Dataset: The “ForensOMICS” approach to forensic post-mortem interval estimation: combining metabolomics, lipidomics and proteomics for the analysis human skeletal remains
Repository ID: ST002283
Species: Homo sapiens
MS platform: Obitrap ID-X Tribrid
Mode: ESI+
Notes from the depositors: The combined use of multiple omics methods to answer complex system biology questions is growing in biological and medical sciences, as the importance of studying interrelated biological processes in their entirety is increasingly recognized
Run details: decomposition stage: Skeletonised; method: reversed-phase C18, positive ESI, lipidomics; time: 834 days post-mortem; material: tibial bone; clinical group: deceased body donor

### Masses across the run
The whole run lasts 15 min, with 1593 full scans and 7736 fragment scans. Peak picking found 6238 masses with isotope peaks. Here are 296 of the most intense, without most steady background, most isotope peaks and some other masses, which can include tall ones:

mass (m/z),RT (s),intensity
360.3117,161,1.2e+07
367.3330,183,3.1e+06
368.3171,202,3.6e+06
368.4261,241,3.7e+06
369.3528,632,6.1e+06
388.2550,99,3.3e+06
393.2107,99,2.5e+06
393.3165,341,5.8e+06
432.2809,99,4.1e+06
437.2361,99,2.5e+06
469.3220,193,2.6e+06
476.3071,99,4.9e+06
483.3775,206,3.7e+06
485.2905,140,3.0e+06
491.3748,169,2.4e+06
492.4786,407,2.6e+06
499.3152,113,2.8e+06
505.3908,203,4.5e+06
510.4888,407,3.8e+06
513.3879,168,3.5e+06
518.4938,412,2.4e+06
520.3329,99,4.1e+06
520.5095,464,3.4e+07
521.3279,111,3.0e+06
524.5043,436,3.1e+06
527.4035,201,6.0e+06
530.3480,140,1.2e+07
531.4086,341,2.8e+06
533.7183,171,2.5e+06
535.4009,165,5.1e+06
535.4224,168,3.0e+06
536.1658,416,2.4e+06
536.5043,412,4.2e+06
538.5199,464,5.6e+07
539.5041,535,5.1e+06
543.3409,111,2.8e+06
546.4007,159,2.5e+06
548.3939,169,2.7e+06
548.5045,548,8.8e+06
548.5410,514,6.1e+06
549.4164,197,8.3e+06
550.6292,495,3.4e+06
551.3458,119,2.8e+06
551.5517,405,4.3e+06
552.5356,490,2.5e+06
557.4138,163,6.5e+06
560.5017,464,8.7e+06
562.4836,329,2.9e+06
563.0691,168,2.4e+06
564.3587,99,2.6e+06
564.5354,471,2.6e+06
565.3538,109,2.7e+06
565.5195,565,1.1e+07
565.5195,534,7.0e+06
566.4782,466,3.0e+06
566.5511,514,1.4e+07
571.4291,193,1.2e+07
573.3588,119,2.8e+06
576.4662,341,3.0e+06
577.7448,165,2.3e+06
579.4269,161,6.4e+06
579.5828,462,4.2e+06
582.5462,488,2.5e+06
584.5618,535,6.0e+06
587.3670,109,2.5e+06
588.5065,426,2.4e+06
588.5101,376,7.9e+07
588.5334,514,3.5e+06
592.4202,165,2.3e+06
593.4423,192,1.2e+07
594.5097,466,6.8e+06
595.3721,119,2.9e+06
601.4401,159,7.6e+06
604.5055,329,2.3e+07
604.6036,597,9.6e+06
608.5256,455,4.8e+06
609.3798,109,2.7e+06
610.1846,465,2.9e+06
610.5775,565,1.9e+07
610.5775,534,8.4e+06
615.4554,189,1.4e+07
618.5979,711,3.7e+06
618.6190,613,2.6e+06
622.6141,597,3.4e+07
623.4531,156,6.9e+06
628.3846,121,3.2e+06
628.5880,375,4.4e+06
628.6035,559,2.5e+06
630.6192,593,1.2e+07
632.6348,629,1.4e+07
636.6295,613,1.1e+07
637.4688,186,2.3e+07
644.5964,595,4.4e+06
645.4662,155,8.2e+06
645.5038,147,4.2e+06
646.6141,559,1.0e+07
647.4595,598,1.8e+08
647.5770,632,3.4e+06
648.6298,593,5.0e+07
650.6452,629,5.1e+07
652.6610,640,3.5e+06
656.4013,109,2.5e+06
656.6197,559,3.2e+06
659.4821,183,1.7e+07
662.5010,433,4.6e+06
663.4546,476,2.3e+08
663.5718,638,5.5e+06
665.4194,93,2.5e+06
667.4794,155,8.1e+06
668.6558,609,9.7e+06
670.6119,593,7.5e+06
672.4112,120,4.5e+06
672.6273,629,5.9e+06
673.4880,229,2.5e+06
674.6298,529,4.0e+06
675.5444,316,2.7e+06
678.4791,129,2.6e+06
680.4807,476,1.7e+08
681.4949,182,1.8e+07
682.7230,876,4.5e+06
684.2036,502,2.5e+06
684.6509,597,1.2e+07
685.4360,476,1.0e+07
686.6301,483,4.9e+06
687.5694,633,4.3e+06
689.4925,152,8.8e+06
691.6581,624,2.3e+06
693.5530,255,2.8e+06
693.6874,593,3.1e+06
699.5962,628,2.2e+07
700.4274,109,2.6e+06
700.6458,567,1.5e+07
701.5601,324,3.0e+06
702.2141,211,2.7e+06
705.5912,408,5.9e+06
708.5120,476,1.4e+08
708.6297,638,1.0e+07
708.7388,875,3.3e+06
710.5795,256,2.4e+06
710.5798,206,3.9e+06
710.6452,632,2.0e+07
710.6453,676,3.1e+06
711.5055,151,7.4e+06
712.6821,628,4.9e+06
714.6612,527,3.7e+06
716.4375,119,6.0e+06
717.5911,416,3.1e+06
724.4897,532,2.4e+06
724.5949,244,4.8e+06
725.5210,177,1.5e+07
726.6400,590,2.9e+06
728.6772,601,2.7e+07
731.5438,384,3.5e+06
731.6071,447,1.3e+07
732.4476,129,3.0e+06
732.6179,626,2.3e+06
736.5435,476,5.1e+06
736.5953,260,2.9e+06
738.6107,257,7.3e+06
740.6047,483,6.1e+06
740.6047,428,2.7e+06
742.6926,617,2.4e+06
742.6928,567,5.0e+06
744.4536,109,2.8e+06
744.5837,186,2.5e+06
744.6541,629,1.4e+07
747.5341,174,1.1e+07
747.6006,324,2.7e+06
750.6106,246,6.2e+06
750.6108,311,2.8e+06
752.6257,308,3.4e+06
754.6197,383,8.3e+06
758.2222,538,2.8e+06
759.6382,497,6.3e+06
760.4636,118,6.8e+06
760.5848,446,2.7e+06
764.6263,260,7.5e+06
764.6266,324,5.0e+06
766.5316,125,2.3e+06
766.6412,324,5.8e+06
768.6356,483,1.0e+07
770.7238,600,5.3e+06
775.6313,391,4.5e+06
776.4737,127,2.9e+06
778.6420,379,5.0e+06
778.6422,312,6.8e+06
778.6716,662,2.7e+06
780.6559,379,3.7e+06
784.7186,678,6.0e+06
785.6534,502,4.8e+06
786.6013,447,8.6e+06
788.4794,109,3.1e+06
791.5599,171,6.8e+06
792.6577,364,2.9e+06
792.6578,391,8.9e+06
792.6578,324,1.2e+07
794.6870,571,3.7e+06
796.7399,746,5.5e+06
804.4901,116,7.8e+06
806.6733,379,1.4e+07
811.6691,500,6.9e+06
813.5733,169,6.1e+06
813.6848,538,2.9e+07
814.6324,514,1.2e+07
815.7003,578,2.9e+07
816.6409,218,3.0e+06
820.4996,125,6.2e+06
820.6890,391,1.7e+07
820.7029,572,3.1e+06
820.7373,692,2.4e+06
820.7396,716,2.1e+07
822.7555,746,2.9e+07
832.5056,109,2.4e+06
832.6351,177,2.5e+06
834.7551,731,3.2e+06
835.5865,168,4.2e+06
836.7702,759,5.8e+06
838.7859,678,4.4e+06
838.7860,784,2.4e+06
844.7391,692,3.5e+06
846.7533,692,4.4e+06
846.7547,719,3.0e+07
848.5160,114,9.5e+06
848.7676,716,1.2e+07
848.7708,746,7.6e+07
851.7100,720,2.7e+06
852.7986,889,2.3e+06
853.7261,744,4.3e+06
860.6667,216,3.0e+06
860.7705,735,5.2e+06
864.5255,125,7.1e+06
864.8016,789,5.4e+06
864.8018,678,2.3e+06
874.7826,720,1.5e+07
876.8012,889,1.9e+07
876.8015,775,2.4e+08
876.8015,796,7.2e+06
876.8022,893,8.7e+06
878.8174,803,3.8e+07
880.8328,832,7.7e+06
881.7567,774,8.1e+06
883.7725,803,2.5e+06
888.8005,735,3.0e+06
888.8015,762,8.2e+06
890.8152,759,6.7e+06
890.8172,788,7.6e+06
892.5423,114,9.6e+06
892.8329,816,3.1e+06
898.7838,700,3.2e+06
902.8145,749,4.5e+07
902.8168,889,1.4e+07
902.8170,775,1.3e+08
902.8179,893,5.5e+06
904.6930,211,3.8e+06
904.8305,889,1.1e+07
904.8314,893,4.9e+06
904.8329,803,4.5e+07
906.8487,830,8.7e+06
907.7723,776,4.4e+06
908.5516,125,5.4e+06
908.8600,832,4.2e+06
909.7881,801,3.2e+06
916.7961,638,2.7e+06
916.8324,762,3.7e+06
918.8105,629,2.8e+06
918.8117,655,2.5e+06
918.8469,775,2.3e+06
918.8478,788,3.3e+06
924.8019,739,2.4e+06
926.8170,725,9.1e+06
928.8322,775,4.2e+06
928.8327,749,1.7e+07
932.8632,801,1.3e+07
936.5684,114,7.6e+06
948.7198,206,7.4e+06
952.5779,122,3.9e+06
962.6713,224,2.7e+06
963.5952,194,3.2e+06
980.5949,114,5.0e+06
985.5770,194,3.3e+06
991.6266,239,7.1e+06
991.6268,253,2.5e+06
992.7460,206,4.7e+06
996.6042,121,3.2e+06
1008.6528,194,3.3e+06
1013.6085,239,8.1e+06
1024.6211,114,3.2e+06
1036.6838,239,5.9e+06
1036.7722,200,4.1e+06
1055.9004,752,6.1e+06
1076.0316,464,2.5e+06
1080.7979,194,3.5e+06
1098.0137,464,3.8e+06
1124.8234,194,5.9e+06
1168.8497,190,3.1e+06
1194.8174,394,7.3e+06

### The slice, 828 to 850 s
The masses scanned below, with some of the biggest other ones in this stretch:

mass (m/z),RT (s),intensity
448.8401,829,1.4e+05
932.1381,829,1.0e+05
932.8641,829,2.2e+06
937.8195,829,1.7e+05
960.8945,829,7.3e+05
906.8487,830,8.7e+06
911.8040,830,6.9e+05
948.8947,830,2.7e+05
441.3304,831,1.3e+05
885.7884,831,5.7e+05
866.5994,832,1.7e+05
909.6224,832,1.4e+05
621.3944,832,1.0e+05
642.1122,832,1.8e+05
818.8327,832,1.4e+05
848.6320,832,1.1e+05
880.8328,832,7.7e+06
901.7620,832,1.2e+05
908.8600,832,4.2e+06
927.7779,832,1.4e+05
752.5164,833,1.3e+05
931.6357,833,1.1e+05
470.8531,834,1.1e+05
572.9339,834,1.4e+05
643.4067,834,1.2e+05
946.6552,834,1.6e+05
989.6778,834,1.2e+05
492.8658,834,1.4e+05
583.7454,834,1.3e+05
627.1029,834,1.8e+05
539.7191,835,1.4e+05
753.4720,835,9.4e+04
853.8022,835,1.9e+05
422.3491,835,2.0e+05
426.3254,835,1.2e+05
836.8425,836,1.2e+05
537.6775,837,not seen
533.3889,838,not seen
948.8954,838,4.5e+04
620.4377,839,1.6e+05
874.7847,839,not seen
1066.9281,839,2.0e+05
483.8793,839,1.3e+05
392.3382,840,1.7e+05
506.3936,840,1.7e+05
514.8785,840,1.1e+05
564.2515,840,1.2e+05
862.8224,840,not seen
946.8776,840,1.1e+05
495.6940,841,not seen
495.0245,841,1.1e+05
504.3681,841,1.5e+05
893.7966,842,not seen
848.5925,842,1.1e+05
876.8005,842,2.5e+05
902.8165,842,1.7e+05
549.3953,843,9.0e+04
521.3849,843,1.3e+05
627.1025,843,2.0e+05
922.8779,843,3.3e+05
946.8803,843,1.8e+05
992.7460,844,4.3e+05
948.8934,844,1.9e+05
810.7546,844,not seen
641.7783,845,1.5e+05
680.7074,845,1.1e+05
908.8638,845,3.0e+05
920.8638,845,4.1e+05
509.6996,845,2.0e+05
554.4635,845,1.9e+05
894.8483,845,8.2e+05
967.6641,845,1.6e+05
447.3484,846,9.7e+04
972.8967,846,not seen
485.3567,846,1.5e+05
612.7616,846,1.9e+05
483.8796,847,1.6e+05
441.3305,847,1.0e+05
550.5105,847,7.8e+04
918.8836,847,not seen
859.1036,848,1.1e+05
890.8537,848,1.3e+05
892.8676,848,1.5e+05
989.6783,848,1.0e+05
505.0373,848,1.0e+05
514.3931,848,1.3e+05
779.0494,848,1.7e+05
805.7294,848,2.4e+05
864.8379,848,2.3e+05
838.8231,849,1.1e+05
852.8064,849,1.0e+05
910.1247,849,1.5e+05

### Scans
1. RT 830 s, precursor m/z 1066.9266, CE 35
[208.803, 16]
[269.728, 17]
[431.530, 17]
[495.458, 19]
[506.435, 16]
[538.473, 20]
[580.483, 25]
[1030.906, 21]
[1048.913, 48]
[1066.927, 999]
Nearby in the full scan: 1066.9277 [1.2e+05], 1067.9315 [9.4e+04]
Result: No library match. Formula: undetermined. Losses from the precursor: H2O to 1048.913, 2 H2O to 1030.906.

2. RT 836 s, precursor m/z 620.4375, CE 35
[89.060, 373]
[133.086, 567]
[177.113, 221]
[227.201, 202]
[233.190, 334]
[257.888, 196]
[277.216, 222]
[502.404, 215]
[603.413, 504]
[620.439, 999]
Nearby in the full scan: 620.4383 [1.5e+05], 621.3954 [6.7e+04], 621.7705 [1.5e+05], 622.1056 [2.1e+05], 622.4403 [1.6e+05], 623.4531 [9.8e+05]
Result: Ion C32H62NO10+, likely [M+NH4]+ of C32H58O10; structure open. Estimated probability 0.93.
Structure candidates for C32H58O10 [M+NH4]+, most likely first:
Igepal CA, CC(C)(C)CC(C)(C)c1ccc(OCCOCCOCCOCCOCCOCCOCCOCCOCCO)cc1 (0.29)
CCCCCCCCc1ccc(OCCOCCOCCOCCOCCOCCOCCOCCOCCO)cc1 (0.17)
CCCCCCCCc1ccccc1OCCOCCOCCOCCOCCOCCOCCOCCOCCO (0.03)
something else (0.51)
Annotated peaks:
m/z 89.060 C4H9O2+
m/z 177.113 C8H17O4+
m/z 227.201 C14H27O2+
m/z 233.190 C16H25O+
m/z 277.216 C18H29O2+
m/z 620.439 C32H62NO10+ precursor

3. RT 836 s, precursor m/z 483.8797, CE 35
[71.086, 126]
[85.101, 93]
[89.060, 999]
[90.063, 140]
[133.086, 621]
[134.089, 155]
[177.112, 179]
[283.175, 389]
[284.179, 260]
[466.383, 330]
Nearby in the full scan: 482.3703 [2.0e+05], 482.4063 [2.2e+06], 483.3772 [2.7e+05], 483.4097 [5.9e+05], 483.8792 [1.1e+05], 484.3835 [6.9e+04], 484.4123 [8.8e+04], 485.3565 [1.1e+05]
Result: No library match. Formula: undetermined. By mass alone: 89.060 C4H9O2+, 85.101 C6H13+, 71.086 C5H11+. The spectrum may be mixed.

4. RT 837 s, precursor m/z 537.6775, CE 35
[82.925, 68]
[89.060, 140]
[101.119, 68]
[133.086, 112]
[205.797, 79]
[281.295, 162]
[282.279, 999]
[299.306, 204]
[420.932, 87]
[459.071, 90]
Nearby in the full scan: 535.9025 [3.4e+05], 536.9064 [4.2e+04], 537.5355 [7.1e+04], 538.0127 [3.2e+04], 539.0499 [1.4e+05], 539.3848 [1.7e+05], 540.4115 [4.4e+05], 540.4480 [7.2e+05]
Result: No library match. Formula: undetermined. By mass alone: 89.060 C4H9O2+.

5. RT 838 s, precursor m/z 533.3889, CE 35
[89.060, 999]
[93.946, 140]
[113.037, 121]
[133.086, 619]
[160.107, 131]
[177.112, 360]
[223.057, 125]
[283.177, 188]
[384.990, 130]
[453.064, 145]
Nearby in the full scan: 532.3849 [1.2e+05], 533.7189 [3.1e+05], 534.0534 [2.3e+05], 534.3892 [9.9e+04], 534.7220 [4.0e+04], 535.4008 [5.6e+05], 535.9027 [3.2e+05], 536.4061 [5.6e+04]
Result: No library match. Formula: undetermined. By mass alone: 89.060 C4H9O2+.

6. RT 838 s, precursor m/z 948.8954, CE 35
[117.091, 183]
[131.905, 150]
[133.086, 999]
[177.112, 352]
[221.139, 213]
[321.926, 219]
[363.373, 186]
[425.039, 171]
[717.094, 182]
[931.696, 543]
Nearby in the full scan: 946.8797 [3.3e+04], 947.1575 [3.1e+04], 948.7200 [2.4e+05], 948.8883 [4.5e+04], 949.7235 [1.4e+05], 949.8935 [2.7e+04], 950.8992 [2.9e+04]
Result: Tentative composition C60H118NO6+. Estimated probability 0.77. The spectrum may be mixed.
Annotated peaks:
m/z 117.091 C6H13O2+

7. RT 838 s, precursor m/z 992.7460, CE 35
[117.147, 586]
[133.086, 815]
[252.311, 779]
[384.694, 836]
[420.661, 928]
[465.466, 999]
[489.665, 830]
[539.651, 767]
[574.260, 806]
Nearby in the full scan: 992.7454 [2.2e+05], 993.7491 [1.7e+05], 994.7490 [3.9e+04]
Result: Composition C50H106NO17+; not identified further. This scan alone may not settle the call. Some main peaks are unassigned, so the spectrum may be mixed.

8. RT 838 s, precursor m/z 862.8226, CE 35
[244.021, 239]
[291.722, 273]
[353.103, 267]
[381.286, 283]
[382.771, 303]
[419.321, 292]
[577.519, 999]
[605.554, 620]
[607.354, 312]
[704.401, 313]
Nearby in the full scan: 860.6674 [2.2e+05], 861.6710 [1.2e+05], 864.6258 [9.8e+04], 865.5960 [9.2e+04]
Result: Tentative composition C55H108NO5+. Some main peaks are unassigned, so the spectrum may be mixed.

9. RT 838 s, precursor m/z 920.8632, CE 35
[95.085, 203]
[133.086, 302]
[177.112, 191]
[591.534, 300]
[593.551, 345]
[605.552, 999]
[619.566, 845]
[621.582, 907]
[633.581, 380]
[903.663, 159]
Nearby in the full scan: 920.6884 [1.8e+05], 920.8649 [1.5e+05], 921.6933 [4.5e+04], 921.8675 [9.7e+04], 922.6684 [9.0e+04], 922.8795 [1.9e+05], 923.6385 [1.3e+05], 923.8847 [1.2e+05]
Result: Ion C58H114NO6+, likely [M+NH4]+ of C58H110O6; structure open. Estimated probability 0.97.
Annotated peaks:
m/z 95.085 C7H11+
m/z 591.534 C38H71O4+
m/z 593.551 C38H73O4+
m/z 605.552 C39H73O4+
m/z 619.566 C40H75O4+
m/z 621.582 C40H77O4+
m/z 633.581 C41H77O4+

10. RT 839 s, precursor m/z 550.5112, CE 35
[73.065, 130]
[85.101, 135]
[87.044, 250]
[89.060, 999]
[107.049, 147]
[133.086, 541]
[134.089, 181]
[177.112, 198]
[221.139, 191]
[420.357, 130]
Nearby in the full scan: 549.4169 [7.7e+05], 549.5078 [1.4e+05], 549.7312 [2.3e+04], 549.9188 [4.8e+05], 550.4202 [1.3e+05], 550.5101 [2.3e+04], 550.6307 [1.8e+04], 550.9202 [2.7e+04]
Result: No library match. Formula: undetermined. By mass alone: 107.049 C7H7O+, 89.060 C4H9O2+, 87.044 C4H7O2+, 85.101 C6H13+, 73.065 C4H9O+. The spectrum may be mixed.

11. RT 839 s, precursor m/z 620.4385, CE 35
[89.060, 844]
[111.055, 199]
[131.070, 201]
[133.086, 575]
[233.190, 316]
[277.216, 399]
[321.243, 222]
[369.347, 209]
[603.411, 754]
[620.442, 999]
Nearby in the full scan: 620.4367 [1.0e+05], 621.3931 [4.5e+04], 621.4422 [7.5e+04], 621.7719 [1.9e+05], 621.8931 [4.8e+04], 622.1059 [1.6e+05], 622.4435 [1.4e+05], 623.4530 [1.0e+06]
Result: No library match. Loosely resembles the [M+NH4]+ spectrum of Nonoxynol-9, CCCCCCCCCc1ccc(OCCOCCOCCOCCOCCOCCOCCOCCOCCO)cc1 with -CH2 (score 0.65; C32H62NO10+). Formula: undetermined. Losses from the precursor: NH3 to 603.411. By mass alone: 131.070 C6H11O3+, 111.055 C5H7N2O+, 89.060 C4H9O2+.

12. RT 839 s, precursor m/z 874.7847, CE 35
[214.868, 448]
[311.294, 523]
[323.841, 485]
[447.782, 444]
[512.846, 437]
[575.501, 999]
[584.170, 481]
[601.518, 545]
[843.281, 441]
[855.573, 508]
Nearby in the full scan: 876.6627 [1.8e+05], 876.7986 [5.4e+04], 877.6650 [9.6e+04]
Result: Tentative composition C55H104NO6+.

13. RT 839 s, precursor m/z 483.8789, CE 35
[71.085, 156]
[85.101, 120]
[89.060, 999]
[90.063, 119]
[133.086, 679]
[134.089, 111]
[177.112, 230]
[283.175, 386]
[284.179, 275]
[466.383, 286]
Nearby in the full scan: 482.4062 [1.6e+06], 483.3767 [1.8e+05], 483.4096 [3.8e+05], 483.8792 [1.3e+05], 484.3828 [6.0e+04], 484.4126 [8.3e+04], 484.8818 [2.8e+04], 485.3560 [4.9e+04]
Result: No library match. Formula: undetermined. By mass alone: 89.060 C4H9O2+, 85.101 C6H13+, 71.085 C5H11+. The spectrum may be mixed.

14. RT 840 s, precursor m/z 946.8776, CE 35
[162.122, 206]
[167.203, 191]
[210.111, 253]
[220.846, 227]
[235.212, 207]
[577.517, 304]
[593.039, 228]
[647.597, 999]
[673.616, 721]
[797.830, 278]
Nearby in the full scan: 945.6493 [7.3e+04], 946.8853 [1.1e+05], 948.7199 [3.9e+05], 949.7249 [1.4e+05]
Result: Composition C60H116NO6+; not identified further.

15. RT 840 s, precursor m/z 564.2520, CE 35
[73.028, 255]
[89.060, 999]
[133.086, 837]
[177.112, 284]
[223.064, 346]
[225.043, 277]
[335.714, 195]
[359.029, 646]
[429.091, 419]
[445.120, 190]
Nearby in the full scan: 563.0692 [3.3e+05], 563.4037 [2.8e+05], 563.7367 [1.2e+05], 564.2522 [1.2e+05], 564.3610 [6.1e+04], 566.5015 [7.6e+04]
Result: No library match. Formula: undetermined. By mass alone: 89.060 C4H9O2+, 73.028 C3H5O2+. The spectrum may be mixed.

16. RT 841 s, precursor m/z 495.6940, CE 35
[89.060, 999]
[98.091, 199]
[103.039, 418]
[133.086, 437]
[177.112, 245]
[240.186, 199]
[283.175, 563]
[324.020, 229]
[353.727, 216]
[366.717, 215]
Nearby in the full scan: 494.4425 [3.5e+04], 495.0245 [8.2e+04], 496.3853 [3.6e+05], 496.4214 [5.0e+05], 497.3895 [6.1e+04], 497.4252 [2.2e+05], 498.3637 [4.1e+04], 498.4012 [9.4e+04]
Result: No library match. Formula: undetermined. By mass alone: 103.039 C4H7O3+, 89.060 C4H9O2+.

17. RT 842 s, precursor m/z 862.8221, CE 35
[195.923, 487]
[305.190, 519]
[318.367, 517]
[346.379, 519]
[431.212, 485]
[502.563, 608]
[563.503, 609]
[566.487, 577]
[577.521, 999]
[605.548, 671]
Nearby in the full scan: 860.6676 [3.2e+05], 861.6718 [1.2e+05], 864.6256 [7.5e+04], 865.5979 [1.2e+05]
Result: Tentative composition C55H108NO5+.

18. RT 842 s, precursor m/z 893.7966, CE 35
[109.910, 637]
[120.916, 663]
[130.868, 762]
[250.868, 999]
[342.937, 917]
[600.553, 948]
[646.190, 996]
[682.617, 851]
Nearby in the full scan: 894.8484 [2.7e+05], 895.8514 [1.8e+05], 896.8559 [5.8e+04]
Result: Tentative composition C59H105O5+. Some main peaks are unassigned, so the spectrum may be mixed.

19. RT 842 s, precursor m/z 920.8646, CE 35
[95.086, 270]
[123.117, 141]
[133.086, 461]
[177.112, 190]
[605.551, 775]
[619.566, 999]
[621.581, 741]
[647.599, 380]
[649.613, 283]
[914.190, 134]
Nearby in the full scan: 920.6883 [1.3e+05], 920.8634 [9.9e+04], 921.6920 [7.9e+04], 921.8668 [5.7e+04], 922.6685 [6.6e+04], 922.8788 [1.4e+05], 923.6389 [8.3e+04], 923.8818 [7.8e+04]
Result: Ion C58H114NO6+, likely [M+NH4]+ of C58H110O6; structure open. Estimated probability 0.94.
Annotated peaks:
m/z 95.086 C7H11+
m/z 123.117 C9H15+
m/z 605.551 C39H73O4+
m/z 619.566 C40H75O4+
m/z 621.581 C40H77O4+
m/z 647.599 C42H79O4+
m/z 649.613 C42H81O4+

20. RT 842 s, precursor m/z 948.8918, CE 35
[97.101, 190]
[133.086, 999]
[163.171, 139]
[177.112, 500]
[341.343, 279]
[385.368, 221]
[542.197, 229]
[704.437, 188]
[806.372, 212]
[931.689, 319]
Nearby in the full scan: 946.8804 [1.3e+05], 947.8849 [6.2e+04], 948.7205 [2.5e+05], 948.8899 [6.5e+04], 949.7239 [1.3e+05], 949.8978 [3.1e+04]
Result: Tentative composition C60H118NO6+. The spectrum may be mixed.
Annotated peaks:
m/z 97.101 C7H13+
m/z 385.368 C24H49O3+

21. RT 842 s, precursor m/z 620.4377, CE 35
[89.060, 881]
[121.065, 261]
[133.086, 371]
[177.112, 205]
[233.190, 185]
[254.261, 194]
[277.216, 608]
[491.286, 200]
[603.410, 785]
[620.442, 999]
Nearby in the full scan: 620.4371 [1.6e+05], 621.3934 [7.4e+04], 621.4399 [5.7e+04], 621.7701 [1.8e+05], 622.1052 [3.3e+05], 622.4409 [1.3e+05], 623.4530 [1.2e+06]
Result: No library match. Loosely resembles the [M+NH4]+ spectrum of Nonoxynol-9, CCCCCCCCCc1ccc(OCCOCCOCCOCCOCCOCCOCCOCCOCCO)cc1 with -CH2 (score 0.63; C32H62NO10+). Formula: undetermined. Losses from the precursor: NH3 to 603.410. By mass alone: 121.065 C8H9O+, 89.060 C4H9O2+.

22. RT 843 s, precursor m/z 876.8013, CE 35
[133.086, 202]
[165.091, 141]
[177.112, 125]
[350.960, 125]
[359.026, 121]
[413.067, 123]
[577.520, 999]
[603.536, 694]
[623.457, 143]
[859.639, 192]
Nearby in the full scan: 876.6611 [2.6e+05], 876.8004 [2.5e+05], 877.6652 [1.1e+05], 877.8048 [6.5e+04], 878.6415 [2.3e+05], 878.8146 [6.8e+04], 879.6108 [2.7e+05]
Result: Ion C55H106NO6+, likely [M+NH4]+ of C55H102O6; structure open. This scan alone may not settle the call. Estimated probability 0.88. The spectrum may be mixed.
Annotated peaks:
m/z 165.091 C10H13O2+
m/z 577.520 C37H69O4+
m/z 603.536 C39H71O4+

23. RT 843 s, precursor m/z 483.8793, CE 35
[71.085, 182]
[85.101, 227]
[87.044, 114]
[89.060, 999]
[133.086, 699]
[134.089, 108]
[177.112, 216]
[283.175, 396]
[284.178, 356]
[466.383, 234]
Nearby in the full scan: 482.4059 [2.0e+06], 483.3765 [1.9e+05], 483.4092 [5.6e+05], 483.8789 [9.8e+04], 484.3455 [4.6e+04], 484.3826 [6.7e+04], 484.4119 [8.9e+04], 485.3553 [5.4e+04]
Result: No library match. Formula: undetermined. By mass alone: 89.060 C4H9O2+, 87.044 C4H7O2+, 85.101 C6H13+, 71.085 C5H11+. The spectrum may be mixed.

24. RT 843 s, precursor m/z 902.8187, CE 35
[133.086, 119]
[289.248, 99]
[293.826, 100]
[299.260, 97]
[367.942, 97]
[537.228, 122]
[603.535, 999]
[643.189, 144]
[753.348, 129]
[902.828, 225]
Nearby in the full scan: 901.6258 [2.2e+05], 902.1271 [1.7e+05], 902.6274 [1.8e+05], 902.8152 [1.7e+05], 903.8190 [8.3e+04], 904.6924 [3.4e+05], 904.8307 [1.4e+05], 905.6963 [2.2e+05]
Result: Tentative composition C57H108NO6+.
Annotated peaks:
m/z 603.535 C39H71O4+

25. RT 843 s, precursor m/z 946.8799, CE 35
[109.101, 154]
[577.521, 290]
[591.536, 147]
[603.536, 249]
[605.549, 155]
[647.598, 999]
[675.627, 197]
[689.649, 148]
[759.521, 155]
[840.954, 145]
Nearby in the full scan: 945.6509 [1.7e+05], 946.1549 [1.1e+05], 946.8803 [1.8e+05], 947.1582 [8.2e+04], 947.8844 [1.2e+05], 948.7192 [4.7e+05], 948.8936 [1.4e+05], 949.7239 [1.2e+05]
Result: Lipid: TG 57:2 (C60H112O6, [M+NH4]+).
Annotated peaks:
m/z 109.101 C8H13+
m/z 577.521 C37H69O4+
m/z 591.536 C38H71O4+
m/z 603.536 C39H71O4+
m/z 605.549 C39H73O4+
m/z 647.598 C42H79O4+
m/z 675.627 C44H83O4+

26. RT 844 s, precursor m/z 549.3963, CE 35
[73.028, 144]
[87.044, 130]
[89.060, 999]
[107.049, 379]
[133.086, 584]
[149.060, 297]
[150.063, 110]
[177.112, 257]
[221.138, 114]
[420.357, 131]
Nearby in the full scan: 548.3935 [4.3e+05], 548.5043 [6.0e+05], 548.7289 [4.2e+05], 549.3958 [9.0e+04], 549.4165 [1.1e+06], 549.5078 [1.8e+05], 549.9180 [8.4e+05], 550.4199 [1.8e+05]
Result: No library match. Formula: undetermined. By mass alone: 107.049 C7H7O+, 89.060 C4H9O2+, 87.044 C4H7O2+, 73.028 C3H5O2+. The spectrum may be mixed.

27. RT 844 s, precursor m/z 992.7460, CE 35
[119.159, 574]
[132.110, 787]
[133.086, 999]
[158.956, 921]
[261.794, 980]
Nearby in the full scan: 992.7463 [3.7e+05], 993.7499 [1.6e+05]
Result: Composition C50H106NO17+; not identified further. This scan alone may not settle the call. Some main peaks are unassigned, so the spectrum may be mixed.

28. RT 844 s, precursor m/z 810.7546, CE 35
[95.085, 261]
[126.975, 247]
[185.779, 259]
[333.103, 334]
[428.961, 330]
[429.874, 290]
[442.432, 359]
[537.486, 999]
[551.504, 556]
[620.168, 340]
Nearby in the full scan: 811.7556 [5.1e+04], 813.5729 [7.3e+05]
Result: Level 3: TG 47:0 | C50H96O6 | [M+NH4]+.
Annotated peaks:
m/z 95.085 C7H11+
m/z 537.486 C34H65O4+
m/z 551.504 C35H67O4+

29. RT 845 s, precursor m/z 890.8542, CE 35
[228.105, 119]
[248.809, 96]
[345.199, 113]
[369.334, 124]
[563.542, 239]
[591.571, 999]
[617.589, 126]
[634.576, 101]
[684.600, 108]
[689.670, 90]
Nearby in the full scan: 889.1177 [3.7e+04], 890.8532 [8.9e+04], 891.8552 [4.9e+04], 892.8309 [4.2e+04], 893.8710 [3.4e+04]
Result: Tentative composition C57H112NO5+.
Annotated peaks:
m/z 563.542 C37H71O3+
m/z 591.571 C39H75O3+
m/z 634.576 C40H76NO4+

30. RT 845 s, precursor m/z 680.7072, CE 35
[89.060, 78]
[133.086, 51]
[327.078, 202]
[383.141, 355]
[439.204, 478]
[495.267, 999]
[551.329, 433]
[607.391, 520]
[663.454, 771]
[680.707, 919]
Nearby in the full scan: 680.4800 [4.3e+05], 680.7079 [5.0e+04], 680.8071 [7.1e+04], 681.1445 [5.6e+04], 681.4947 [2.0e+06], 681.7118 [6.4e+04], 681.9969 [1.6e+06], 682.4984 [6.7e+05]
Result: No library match. Formula: undetermined. By mass alone: 89.060 C4H9O2+. The spectrum may be mixed.

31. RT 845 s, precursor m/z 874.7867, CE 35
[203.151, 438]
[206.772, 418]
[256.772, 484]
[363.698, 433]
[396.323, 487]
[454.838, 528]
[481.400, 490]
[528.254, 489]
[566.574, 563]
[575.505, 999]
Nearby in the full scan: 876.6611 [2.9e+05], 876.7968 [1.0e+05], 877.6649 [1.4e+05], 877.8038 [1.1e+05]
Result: Composition C55H104NO6+; not identified further. Some main peaks are unassigned, so the spectrum may be mixed.

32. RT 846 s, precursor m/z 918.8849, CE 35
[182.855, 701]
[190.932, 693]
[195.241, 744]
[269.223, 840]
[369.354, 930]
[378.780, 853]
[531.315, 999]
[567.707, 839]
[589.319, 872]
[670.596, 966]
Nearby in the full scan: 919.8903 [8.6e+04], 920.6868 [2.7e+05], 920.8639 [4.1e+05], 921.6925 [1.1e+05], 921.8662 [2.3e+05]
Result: Tentative composition C59H116NO5+. This scan alone may not settle the call. Some main peaks are unassigned, so the spectrum may be mixed.

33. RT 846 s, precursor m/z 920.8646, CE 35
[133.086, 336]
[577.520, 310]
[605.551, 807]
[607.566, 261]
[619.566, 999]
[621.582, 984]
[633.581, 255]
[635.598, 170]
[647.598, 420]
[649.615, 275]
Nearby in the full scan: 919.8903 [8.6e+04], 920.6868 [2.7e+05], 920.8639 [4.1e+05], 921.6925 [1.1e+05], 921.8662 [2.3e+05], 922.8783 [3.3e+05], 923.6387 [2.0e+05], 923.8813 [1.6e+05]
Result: Level 3: TG 55:1 | C58H110O6 | [M+NH4]+. Sum composition; the individual chains are not resolved.
Annotated peaks:
m/z 577.520 C37H69O4+
m/z 605.551 C39H73O4+
m/z 607.566 C39H75O4+
m/z 619.566 C40H75O4+
m/z 621.582 C40H77O4+
m/z 633.581 C41H77O4+
m/z 635.598 C41H79O4+
m/z 647.598 C42H79O4+
m/z 649.615 C42H81O4+

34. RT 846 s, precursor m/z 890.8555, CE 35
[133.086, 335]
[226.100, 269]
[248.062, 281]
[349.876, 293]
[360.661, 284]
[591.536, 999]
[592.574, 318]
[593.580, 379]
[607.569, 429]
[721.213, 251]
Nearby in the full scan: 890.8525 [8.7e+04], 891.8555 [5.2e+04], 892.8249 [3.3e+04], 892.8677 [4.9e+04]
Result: Composition C57H112NO5+; not identified further. This scan alone may not settle the call.

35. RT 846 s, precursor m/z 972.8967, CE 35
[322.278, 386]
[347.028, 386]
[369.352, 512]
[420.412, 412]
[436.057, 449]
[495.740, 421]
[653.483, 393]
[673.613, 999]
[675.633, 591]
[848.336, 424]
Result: Composition C62H118NO6+; not identified further. Some main peaks are unassigned, so the spectrum may be mixed.

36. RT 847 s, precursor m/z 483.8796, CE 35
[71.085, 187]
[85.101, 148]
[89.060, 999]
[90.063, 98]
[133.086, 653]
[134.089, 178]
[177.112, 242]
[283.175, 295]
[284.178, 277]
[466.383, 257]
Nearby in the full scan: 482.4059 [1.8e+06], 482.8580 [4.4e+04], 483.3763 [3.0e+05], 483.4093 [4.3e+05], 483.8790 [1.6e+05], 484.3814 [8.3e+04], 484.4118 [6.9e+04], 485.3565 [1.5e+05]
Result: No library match. Formula: undetermined. By mass alone: 89.060 C4H9O2+, 85.101 C6H13+, 71.085 C5H11+. The spectrum may be mixed.

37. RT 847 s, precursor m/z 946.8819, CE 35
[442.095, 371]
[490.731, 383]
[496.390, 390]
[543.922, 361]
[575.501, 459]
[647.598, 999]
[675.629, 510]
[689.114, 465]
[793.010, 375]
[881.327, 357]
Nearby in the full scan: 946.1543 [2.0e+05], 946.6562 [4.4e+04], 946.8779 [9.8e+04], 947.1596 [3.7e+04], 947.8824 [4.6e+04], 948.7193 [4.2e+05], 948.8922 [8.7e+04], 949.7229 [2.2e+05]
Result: [M+NH4]+ of TG 57:2, C60H112O6 (rule-based lipid annotation). Sum composition; the individual chains are not resolved.
Annotated peaks:
m/z 496.390 C33H52O3+•
m/z 575.501 C37H67O4+
m/z 647.598 C42H79O4+
m/z 675.629 C44H83O4+

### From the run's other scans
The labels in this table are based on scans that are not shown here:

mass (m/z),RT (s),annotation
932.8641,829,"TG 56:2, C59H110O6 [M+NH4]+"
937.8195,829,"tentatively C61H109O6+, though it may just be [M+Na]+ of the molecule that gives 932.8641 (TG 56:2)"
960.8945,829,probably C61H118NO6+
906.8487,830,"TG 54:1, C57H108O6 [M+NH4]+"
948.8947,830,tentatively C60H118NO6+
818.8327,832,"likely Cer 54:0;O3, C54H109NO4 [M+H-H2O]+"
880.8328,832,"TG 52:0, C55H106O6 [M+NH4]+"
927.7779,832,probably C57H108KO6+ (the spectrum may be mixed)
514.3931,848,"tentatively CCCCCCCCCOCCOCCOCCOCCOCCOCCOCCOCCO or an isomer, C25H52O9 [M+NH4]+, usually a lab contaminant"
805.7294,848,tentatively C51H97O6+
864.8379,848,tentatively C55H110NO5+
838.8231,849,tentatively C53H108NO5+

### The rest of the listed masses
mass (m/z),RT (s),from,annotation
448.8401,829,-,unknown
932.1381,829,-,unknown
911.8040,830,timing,probably [M+Na]+ of the molecule that gives 906.8487 (TG 54:1)
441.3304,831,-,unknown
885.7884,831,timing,probably [M+Na]+ of the molecule that gives 880.8328 (TG 52:0)
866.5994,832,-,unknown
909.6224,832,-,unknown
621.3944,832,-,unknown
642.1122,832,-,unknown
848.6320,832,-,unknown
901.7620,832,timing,probably [M+K]+ of the molecule that gives 880.8328 (TG 52:0)
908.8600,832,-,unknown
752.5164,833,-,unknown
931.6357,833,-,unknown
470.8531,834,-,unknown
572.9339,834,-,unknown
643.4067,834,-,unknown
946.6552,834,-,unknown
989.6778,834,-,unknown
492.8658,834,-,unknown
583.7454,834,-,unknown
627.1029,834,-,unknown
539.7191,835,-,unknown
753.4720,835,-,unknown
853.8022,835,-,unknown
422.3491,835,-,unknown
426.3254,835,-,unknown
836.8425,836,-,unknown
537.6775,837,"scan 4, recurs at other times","unknown (perhaps background, or a peak's tail)"
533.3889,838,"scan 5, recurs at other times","unknown (perhaps background, or a peak's tail)"
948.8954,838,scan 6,tentatively C60H118NO6+ (the spectrum may be mixed)
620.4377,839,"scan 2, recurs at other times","probably C32H58O10 [M+NH4]+ (perhaps background, or a peak's tail)"
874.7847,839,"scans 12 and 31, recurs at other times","tentatively C55H104NO6+ (not in the survey scan, so doubtful) (perhaps background, or a peak's tail)"
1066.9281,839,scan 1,unknown
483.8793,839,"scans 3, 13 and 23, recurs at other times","unknown (perhaps background, or a peak's tail)"
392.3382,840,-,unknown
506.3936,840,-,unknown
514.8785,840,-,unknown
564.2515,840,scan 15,unknown
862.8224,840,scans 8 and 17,"tentatively C55H108NO5+ (the spectrum may be mixed) (not in the survey scan, so doubtful)"
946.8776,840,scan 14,probably C60H116NO6+
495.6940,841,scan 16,unknown
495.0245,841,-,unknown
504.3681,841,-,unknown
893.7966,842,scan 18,"tentatively C59H105O5+ (the spectrum may be mixed) (not in the survey scan, so doubtful)"
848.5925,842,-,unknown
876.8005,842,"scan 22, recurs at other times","probably C55H102O6 [M+NH4]+ (the spectrum may be mixed) (perhaps background, or a peak's tail)"
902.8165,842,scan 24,tentatively C57H108NO6+
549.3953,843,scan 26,unknown
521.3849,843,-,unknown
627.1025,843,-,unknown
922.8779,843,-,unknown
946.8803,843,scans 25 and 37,"TG 57:2, C60H112O6 [M+NH4]+"
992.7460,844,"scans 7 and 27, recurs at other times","probably C50H106NO17+ (the spectrum may be mixed) (perhaps background, or a peak's tail)"
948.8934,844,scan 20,tentatively C60H118NO6+ (the spectrum may be mixed)
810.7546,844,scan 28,"TG 47:0, C50H96O6 [M+NH4]+ (not in the survey scan, so doubtful)"
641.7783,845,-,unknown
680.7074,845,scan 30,unknown
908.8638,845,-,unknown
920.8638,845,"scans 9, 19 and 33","TG 55:1, C58H110O6 [M+NH4]+"
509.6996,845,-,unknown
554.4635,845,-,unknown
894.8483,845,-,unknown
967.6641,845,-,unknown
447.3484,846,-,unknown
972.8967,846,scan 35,"probably C62H118NO6+ (the spectrum may be mixed) (not in the survey scan, so doubtful)"
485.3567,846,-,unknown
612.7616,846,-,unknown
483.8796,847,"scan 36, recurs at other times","unknown (perhaps background, or a peak's tail)"
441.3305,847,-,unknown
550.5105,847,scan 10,unknown
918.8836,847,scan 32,"tentatively C59H116NO5+ (the spectrum may be mixed) (not in the survey scan, so doubtful)"
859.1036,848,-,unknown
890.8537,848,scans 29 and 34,tentatively C57H112NO5+
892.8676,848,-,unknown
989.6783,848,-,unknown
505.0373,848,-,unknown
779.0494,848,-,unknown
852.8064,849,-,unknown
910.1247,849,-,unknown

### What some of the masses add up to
- At 830 s, 2 masses probably come from one molecule, TG 54:1 (C57H108O6): 906.8487 [M+NH4]+ and 911.8040 [M+Na]+.
- At 832 s, 3 masses probably come from one molecule, TG 52:0 (C55H106O6): 880.8328 [M+NH4]+, 885.7884 [M+Na]+ and 901.7620 [M+K]+.